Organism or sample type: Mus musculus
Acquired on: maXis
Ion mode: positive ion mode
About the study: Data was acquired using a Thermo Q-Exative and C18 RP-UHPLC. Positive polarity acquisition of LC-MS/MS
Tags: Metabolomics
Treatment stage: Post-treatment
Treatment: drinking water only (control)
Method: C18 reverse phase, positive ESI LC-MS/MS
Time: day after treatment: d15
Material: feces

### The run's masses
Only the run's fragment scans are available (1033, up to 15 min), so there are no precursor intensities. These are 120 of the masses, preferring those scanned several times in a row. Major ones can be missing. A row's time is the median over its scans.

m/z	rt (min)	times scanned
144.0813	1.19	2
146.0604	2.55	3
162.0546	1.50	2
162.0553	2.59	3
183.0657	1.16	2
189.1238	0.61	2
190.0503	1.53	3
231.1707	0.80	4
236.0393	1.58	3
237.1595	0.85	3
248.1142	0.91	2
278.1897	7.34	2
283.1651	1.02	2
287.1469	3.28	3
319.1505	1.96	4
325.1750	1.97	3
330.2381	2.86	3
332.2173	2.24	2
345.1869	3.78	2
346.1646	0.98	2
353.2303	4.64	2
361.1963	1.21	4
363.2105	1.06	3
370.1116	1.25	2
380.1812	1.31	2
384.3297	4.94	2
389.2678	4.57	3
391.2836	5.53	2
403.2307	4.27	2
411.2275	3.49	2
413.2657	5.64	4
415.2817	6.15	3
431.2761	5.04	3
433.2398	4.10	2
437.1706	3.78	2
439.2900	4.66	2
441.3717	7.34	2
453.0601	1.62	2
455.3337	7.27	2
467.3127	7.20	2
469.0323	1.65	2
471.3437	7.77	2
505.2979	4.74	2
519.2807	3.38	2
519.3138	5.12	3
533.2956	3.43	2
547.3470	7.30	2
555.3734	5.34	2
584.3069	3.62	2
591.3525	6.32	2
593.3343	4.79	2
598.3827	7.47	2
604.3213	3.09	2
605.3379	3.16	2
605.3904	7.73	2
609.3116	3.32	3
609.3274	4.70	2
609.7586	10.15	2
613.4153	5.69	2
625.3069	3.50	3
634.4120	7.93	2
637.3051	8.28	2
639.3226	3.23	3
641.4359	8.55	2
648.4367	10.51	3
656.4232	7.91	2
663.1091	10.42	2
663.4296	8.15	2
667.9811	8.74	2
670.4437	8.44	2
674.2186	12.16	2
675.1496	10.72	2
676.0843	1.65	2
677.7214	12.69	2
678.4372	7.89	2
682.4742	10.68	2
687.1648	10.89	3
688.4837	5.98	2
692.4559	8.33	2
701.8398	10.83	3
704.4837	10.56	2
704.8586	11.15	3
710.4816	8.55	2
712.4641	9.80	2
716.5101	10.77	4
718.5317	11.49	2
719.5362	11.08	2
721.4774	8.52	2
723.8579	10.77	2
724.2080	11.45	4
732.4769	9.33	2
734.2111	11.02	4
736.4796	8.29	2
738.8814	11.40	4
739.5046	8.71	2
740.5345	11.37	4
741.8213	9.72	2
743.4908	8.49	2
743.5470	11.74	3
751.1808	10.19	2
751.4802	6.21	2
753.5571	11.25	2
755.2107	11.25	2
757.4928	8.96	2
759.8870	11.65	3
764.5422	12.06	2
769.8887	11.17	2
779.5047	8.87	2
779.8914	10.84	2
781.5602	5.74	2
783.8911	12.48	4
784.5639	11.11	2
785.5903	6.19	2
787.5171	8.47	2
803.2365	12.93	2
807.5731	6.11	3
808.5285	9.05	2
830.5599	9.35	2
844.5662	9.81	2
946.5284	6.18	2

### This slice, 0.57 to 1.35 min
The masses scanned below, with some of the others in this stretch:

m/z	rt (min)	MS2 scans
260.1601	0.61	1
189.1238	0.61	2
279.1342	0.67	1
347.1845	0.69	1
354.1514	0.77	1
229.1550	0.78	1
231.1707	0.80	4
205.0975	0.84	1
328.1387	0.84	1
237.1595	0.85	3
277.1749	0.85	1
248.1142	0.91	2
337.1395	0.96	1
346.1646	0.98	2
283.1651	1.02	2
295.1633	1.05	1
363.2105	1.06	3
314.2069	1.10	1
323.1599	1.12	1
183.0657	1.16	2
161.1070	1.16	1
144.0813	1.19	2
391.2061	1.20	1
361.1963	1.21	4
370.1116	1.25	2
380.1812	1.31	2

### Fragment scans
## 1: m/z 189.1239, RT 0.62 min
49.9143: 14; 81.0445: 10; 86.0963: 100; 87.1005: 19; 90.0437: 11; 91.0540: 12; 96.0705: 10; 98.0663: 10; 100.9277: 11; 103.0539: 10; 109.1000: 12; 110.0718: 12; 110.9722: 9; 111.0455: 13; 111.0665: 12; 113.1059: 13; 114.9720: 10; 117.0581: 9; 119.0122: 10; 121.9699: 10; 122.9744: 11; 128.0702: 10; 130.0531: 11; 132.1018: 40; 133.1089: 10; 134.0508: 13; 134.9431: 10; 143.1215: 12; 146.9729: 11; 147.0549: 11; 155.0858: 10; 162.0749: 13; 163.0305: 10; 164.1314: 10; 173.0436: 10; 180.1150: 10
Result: Ion C8H17N2O3+, likely [M+H]+ of C8H16N2O3; structure open.

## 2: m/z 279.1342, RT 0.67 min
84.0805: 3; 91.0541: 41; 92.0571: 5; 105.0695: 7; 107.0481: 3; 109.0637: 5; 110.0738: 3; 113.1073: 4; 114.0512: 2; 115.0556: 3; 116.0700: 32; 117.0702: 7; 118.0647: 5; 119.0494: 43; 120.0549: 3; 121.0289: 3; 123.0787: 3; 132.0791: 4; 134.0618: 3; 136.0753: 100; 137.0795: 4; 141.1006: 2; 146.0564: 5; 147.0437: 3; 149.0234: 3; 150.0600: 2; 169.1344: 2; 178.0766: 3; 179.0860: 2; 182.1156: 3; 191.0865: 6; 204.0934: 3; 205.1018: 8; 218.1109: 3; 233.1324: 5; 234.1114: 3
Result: tyrosyl-proline, NC(Cc1ccc(O)cc1)C(=O)N1CCCC1C(=O)O or a close isomer (C14H18N2O4, [M+H]+). Confidence 0.91. Class: Carboxylic acids and derivatives.
Assigned peaks: 91.0541: C7H7+; 105.0695: C8H9+; 113.1073: C6H13N2+; 116.0700: C5H10NO2+; 117.0702: C9H9+; 118.0647: C8H8N+; 119.0494: C8H7O+; 136.0753: C8H10NO+

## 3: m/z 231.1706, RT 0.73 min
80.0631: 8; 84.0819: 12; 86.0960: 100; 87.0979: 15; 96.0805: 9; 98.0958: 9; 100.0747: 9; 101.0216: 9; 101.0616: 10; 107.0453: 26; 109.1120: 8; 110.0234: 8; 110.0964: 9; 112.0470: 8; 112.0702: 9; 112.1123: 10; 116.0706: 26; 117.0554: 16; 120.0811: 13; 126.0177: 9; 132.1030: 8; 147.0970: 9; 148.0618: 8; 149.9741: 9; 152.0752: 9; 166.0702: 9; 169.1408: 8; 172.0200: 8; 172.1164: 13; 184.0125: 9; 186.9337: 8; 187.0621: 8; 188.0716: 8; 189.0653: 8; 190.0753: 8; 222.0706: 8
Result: Ion formula probably C11H23N2O3+. Confidence 0.56. Class: Carboxylic acids and derivatives.
Assigned peaks: 86.0960: C5H12N+; 96.0805: C6H10N+; 98.0958: C6H12N+; 100.0747: C5H10NO+; 107.0453: C2H7N2O3+; 110.0234: C5H4NO2+; 110.0964: C7H12N+; 112.1123: C7H14N+; 116.0706: C5H10NO2+; 117.0554: C5H9O3+; 120.0811: C8H10N+

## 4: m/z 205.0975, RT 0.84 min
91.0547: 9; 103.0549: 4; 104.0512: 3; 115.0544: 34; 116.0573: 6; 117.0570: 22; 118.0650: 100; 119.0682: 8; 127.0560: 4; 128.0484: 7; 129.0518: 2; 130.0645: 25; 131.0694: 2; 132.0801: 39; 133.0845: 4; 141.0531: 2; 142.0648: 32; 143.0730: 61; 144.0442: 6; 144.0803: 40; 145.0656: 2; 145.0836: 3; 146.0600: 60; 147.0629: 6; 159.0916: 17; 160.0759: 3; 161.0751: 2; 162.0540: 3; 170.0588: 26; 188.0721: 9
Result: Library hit: Tryptophan; C11H12N2O2; [M+H]+; NC(Cc1c[nH]c2ccccc12)C(=O)O. (Organoheterocyclic compounds / Indoles and derivatives).
Assigned peaks: 91.0547: C7H7+; 115.0544: C9H7+ loss of C2H6N2O2; 117.0570: C8H7N+•; 118.0650: C8H8N+ (*c1c[nH]c2ccccc12); 130.0645: C9H8N+ indolylmethyl (quinolinium); 132.0801: C9H10N+ (*Cc1c[nH]c2ccccc12); 142.0648: C10H8N+ loss of CH5NO2; 143.0730: C10H9N+•; 144.0803: C10H10N+ loss of CH3NO2; 146.0600: C9H8NO+ loss of C2H5NO; 159.0916: C10H11N2+ tryptophan immonium; 170.0588: C11H8NO+ loss of H2O + NH3

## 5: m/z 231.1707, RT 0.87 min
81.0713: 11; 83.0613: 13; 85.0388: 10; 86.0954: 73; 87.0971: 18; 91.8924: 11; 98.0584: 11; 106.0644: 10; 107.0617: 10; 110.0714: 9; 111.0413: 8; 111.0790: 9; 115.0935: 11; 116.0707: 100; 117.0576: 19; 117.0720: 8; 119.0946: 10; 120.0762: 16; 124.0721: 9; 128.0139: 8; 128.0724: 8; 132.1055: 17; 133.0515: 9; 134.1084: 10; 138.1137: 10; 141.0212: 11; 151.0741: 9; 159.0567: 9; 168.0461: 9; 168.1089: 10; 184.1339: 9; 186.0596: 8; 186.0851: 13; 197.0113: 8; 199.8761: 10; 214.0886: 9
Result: Ion C11H23N2O3+, likely [M+H]+ of C11H22N2O3; structure open. Confidence 0.79. Class: Carboxylic acids and derivatives.
Assigned peaks: 85.0388: C3H5N2O+; 86.0954: C5H12N+; 106.0644: C7H8N+; 116.0707: C5H10NO2+; 117.0576: C8H7N+•; 134.1084: C10H14+•; 184.1339: C10H18NO2+ loss of CH5NO

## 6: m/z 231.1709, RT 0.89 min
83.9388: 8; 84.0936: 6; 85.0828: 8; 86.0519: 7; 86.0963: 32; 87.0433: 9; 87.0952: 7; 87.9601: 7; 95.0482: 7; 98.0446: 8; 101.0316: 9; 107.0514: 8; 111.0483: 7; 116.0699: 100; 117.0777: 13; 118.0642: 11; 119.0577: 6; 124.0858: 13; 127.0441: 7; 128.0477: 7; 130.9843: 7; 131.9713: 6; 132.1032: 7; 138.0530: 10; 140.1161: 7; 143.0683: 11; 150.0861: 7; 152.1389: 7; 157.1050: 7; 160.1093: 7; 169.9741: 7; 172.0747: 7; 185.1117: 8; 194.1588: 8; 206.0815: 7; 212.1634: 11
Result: Ion C11H23N2O3+, likely [M+H]+ of C11H22N2O3; structure open. Confidence 0.77.
Assigned peaks: 86.0963: C5H12N+; 87.0433: C4H7O2+; 95.0482: C6H7O+; 116.0699: C5H10NO2+; 118.0642: C8H8N+

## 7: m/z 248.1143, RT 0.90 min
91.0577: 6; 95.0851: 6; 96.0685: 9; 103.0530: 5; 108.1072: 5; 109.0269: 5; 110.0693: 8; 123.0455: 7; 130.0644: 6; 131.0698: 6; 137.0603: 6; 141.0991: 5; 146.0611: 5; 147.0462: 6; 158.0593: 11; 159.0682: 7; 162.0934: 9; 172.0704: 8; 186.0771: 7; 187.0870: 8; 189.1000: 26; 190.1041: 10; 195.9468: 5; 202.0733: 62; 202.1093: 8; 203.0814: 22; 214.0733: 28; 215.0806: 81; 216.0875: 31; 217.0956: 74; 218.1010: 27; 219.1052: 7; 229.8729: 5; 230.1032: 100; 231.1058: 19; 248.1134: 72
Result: Ion formula probably C11H14N5O2+. This scan alone may not settle the call. Confidence 0.71.
Assigned peaks: 95.0851: C7H11+; 130.0644: C9H8N+; 137.0603: C8H9O2+; 186.0771: C9H8N5+ loss of C2H6O2; 189.1000: C9H11N5+•; 202.1093: C10H12N5+ loss of CH2O2; 214.0733: C10H8N5O+; 215.0806: C10H9N5O+•; 216.0875: C10H10N5O+ loss of CH4O; 217.0956: C10H11N5O+•; 230.1032: C11H12N5O+ loss of H2O; 248.1134: precursor

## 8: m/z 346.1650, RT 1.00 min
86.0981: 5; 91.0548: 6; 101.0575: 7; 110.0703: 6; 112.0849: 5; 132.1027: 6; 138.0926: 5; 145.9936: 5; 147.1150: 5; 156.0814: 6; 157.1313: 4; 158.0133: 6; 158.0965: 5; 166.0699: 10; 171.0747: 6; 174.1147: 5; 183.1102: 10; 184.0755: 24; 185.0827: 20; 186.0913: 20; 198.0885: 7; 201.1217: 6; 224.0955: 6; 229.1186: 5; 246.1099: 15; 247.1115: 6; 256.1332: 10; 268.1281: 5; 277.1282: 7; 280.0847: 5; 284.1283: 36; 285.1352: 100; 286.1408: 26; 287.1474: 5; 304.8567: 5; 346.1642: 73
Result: Small ions: 158.0965 C11H12N+, 156.0814 C11H10N+, 132.1027 C6H14NO2+, 91.0548 C7H7+. No confident formula. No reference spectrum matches.

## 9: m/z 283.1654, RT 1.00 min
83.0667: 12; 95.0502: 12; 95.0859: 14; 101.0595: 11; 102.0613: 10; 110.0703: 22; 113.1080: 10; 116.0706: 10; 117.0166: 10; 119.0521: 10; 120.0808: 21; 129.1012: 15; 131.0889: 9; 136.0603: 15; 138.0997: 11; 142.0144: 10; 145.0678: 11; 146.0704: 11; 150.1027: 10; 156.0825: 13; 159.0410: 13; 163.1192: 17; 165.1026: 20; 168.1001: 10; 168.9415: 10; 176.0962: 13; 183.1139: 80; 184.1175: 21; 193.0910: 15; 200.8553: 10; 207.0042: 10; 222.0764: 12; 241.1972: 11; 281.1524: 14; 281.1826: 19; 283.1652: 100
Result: Small ions: 146.0704 C8H8N3+, 120.0808 C8H10N+, 116.0706 C5H10NO2+, 113.1080 C6H13N2+, 110.0703 C5H8N3+, 95.0859 C7H11+. Commonly read as 120.0808 (phenylalanine immonium), 110.0703 (histidine immonium), though other structures fit. No confident formula. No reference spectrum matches.

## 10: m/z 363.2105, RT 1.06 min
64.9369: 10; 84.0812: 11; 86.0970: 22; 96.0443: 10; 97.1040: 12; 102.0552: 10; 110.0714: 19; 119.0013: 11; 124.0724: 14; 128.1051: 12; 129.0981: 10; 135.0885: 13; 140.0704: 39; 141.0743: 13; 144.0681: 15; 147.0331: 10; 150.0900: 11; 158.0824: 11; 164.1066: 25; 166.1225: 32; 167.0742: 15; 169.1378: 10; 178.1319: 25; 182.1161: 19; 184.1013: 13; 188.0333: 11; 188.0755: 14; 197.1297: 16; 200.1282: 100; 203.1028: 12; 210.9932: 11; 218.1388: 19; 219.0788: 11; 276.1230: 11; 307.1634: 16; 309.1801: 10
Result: Mass differences fit 3 H2O to 309.1801. Small ions: 102.0552 C4H8NO2+, 86.0970 C5H12N+, 84.0812 C5H10N+. Commonly read as 86.0970 (leucine or isoleucine immonium), though other structures fit. No confident formula. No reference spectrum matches.

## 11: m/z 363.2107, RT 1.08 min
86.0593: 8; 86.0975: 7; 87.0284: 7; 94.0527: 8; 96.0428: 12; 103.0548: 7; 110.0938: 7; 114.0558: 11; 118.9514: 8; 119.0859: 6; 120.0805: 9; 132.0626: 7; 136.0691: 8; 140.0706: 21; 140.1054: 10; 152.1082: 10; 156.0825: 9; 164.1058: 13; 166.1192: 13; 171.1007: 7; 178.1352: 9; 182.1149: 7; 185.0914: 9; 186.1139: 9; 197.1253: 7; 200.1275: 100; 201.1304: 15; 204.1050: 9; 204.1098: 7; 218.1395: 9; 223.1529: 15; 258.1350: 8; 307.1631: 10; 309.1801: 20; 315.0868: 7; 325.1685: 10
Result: Mass differences fit 3 H2O to 309.1801. Small ions: 120.0805 C8H10N+, 119.0859 C9H11+, 114.0558 C5H8NO2+, 103.0548 C8H7+, 86.0593 C4H8NO+. No confident formula. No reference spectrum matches.

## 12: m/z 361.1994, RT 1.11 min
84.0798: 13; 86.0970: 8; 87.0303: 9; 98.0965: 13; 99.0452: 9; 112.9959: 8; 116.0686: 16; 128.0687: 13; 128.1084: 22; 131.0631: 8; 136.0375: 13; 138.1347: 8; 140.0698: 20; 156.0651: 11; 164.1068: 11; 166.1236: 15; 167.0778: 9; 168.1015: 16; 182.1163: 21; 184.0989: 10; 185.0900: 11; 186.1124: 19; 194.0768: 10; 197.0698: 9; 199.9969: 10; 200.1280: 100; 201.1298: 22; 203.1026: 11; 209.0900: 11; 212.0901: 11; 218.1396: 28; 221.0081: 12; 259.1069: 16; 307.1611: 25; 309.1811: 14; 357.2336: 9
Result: Small ions: 98.0965 C6H12N+, 86.0970 C5H12N+, 84.0798 C5H10N+. No confident formula. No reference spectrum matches.

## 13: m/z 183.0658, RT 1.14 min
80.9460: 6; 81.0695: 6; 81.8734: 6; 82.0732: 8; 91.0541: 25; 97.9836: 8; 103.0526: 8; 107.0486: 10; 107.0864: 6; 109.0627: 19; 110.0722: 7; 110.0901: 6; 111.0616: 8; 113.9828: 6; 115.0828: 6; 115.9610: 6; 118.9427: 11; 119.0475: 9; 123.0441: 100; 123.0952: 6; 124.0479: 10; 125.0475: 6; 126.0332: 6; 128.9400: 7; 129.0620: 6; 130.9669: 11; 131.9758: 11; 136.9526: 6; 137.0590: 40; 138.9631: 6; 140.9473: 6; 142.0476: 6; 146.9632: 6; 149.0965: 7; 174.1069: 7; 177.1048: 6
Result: Ion C9H11O4+, likely [M+H]+ of C9H10O4; structure open. Confidence 0.83.
Assigned peaks: 81.0695: C6H9+; 91.0541: C7H7+ loss of C2H4O4; 107.0486: C7H7O+ loss of C2H4O3; 123.0441: C7H7O2+ loss of C2H4O2; 137.0590: C8H9O2+ loss of CH2O2

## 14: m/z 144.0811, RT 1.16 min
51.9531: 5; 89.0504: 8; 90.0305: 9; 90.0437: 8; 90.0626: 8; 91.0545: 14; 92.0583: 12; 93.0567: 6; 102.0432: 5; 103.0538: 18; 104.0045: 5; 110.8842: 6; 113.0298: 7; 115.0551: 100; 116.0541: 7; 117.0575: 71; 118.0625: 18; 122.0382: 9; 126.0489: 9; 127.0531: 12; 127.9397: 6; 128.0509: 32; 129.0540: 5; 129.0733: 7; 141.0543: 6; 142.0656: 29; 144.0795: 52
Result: Composition C10H10N+; not identified further. Confidence 1.00. Class: Indoles and derivatives.
Assigned peaks: 91.0545: C7H7+ loss of C3H3N; 103.0538: C8H7+ loss of C2H3N; 115.0551: C9H7+ loss of CH3N; 117.0575: C8H7N+•; 144.0795: precursor

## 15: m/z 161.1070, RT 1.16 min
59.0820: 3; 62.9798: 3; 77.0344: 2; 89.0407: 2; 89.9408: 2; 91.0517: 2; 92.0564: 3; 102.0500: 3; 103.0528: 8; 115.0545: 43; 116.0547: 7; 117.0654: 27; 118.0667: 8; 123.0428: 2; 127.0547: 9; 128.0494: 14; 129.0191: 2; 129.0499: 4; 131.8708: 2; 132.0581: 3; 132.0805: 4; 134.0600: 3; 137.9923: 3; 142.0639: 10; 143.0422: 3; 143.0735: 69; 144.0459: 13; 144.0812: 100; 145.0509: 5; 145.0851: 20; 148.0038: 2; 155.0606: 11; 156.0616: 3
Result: Likely Tryptamine, NCCc1c[nH]c2ccccc12 (C10H12N2, [M+H]+). Confidence 0.82. Class: Indoles and derivatives.
Assigned peaks: 115.0545: C9H7+ loss of CH6N2; 143.0735: C10H9N+•; 144.0812: C10H10N+ loss of NH3
Possible structures for C10H12N2 [M+H]+ (probability): Tryptamine, NCCc1c[nH]c2ccccc12 (82%); none of these (18%)

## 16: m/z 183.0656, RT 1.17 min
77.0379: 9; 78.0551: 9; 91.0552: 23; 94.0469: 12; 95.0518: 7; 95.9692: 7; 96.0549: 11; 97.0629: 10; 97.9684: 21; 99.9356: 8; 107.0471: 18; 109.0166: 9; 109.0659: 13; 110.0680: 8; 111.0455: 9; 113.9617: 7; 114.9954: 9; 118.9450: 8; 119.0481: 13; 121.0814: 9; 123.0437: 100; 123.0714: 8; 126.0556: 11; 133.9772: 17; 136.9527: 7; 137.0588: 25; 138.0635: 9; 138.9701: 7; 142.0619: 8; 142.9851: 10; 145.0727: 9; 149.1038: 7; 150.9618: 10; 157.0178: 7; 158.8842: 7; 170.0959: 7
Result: Composition C9H11O4+; not identified further. Confidence 1.00.
Assigned peaks: 77.0379: C6H5+; 91.0552: C7H7+ loss of C2H4O4; 119.0481: C8H7O+ loss of CH2O2 + H2O; 123.0437: C7H7O2+ loss of C2H4O2; 137.0588: C8H9O2+ loss of CH2O2

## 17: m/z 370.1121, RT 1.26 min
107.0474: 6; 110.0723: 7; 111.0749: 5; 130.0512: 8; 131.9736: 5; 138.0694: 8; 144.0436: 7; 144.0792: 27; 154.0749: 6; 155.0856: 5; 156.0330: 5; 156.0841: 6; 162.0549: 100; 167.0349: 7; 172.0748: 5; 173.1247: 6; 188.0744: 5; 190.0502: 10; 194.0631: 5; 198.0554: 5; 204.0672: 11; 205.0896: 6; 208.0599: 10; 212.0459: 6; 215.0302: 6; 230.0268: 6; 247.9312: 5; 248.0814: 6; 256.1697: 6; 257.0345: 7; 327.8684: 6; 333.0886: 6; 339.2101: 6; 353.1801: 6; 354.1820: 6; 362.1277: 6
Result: Ion formula probably C16H20NO9+. This scan alone may not settle the call. Confidence 0.69.
Assigned peaks: 144.0436: C9H6NO+; 155.0856: C12H11+; 162.0549: C9H8NO2+; 172.0748: C11H10NO+; 190.0502: C10H8NO3+; 198.0554: C12H8NO2+; 208.0599: C10H10NO4+

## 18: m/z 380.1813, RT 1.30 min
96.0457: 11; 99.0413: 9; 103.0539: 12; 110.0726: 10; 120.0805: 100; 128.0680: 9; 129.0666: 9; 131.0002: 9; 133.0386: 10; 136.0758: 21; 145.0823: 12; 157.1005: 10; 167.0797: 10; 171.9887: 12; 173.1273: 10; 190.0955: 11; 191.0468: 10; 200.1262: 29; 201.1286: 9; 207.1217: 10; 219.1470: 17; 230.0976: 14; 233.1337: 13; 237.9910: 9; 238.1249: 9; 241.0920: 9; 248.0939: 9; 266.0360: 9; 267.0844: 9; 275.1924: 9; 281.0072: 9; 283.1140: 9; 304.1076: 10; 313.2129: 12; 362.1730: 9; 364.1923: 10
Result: Small ions: 157.1005 C12H13+, 136.0758 C8H10NO+, 120.0805 C8H10N+, 103.0539 C8H7+. Commonly read as 136.0758 (tyrosine immonium), 120.0805 (phenylalanine immonium), though other structures fit. No confident formula. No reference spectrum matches.

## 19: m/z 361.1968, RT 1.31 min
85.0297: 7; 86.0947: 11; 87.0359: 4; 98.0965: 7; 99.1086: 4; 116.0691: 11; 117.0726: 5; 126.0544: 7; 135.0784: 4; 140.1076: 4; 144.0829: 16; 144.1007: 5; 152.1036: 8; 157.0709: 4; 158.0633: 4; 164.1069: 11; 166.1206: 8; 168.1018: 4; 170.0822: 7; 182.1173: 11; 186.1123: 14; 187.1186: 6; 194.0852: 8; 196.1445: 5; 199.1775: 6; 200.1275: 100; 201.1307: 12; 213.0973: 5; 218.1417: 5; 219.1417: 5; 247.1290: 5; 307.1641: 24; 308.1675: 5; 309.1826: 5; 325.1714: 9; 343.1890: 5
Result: Mass differences fit 3 H2O to 307.1641. Small ions: 98.0965 C6H12N+. No confident formula. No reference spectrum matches.

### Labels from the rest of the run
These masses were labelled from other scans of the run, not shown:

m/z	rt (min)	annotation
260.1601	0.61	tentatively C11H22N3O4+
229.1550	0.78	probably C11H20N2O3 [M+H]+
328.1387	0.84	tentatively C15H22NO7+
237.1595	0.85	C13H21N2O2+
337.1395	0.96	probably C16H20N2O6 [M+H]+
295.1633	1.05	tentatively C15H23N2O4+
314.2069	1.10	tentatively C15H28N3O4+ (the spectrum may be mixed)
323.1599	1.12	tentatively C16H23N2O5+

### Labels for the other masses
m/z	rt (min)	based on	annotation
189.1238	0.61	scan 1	probably C8H16N2O3 [M+H]+
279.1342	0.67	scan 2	tyrosyl-proline or an isomer, C14H18N2O4 [M+H]+
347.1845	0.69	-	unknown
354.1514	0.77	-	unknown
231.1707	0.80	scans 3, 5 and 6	probably C11H22N2O3 [M+H]+
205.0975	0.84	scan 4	putatively Tryptophan, C11H12N2O2 [M+H]+
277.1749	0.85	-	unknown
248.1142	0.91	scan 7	tentatively C11H14N5O2+
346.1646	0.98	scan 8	unknown
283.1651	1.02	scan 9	unknown
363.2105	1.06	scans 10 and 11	unknown
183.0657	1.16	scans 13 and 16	probably C9H10O4 [M+H]+
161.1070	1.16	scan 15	likely Tryptamine, C10H12N2 [M+H]+
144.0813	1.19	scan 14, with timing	probably [M+H-NH3]+ of the molecule that gives 161.1070 (likely Tryptamine)
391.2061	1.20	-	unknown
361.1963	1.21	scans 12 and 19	unknown
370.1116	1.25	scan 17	tentatively C16H20NO9+
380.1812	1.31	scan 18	unknown

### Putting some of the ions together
- At 1.16 min, 2 masses probably come from one molecule, likely Tryptamine (C10H12N2): 161.1070 [M+H]+ and 144.0813 [M+H-NH3]+.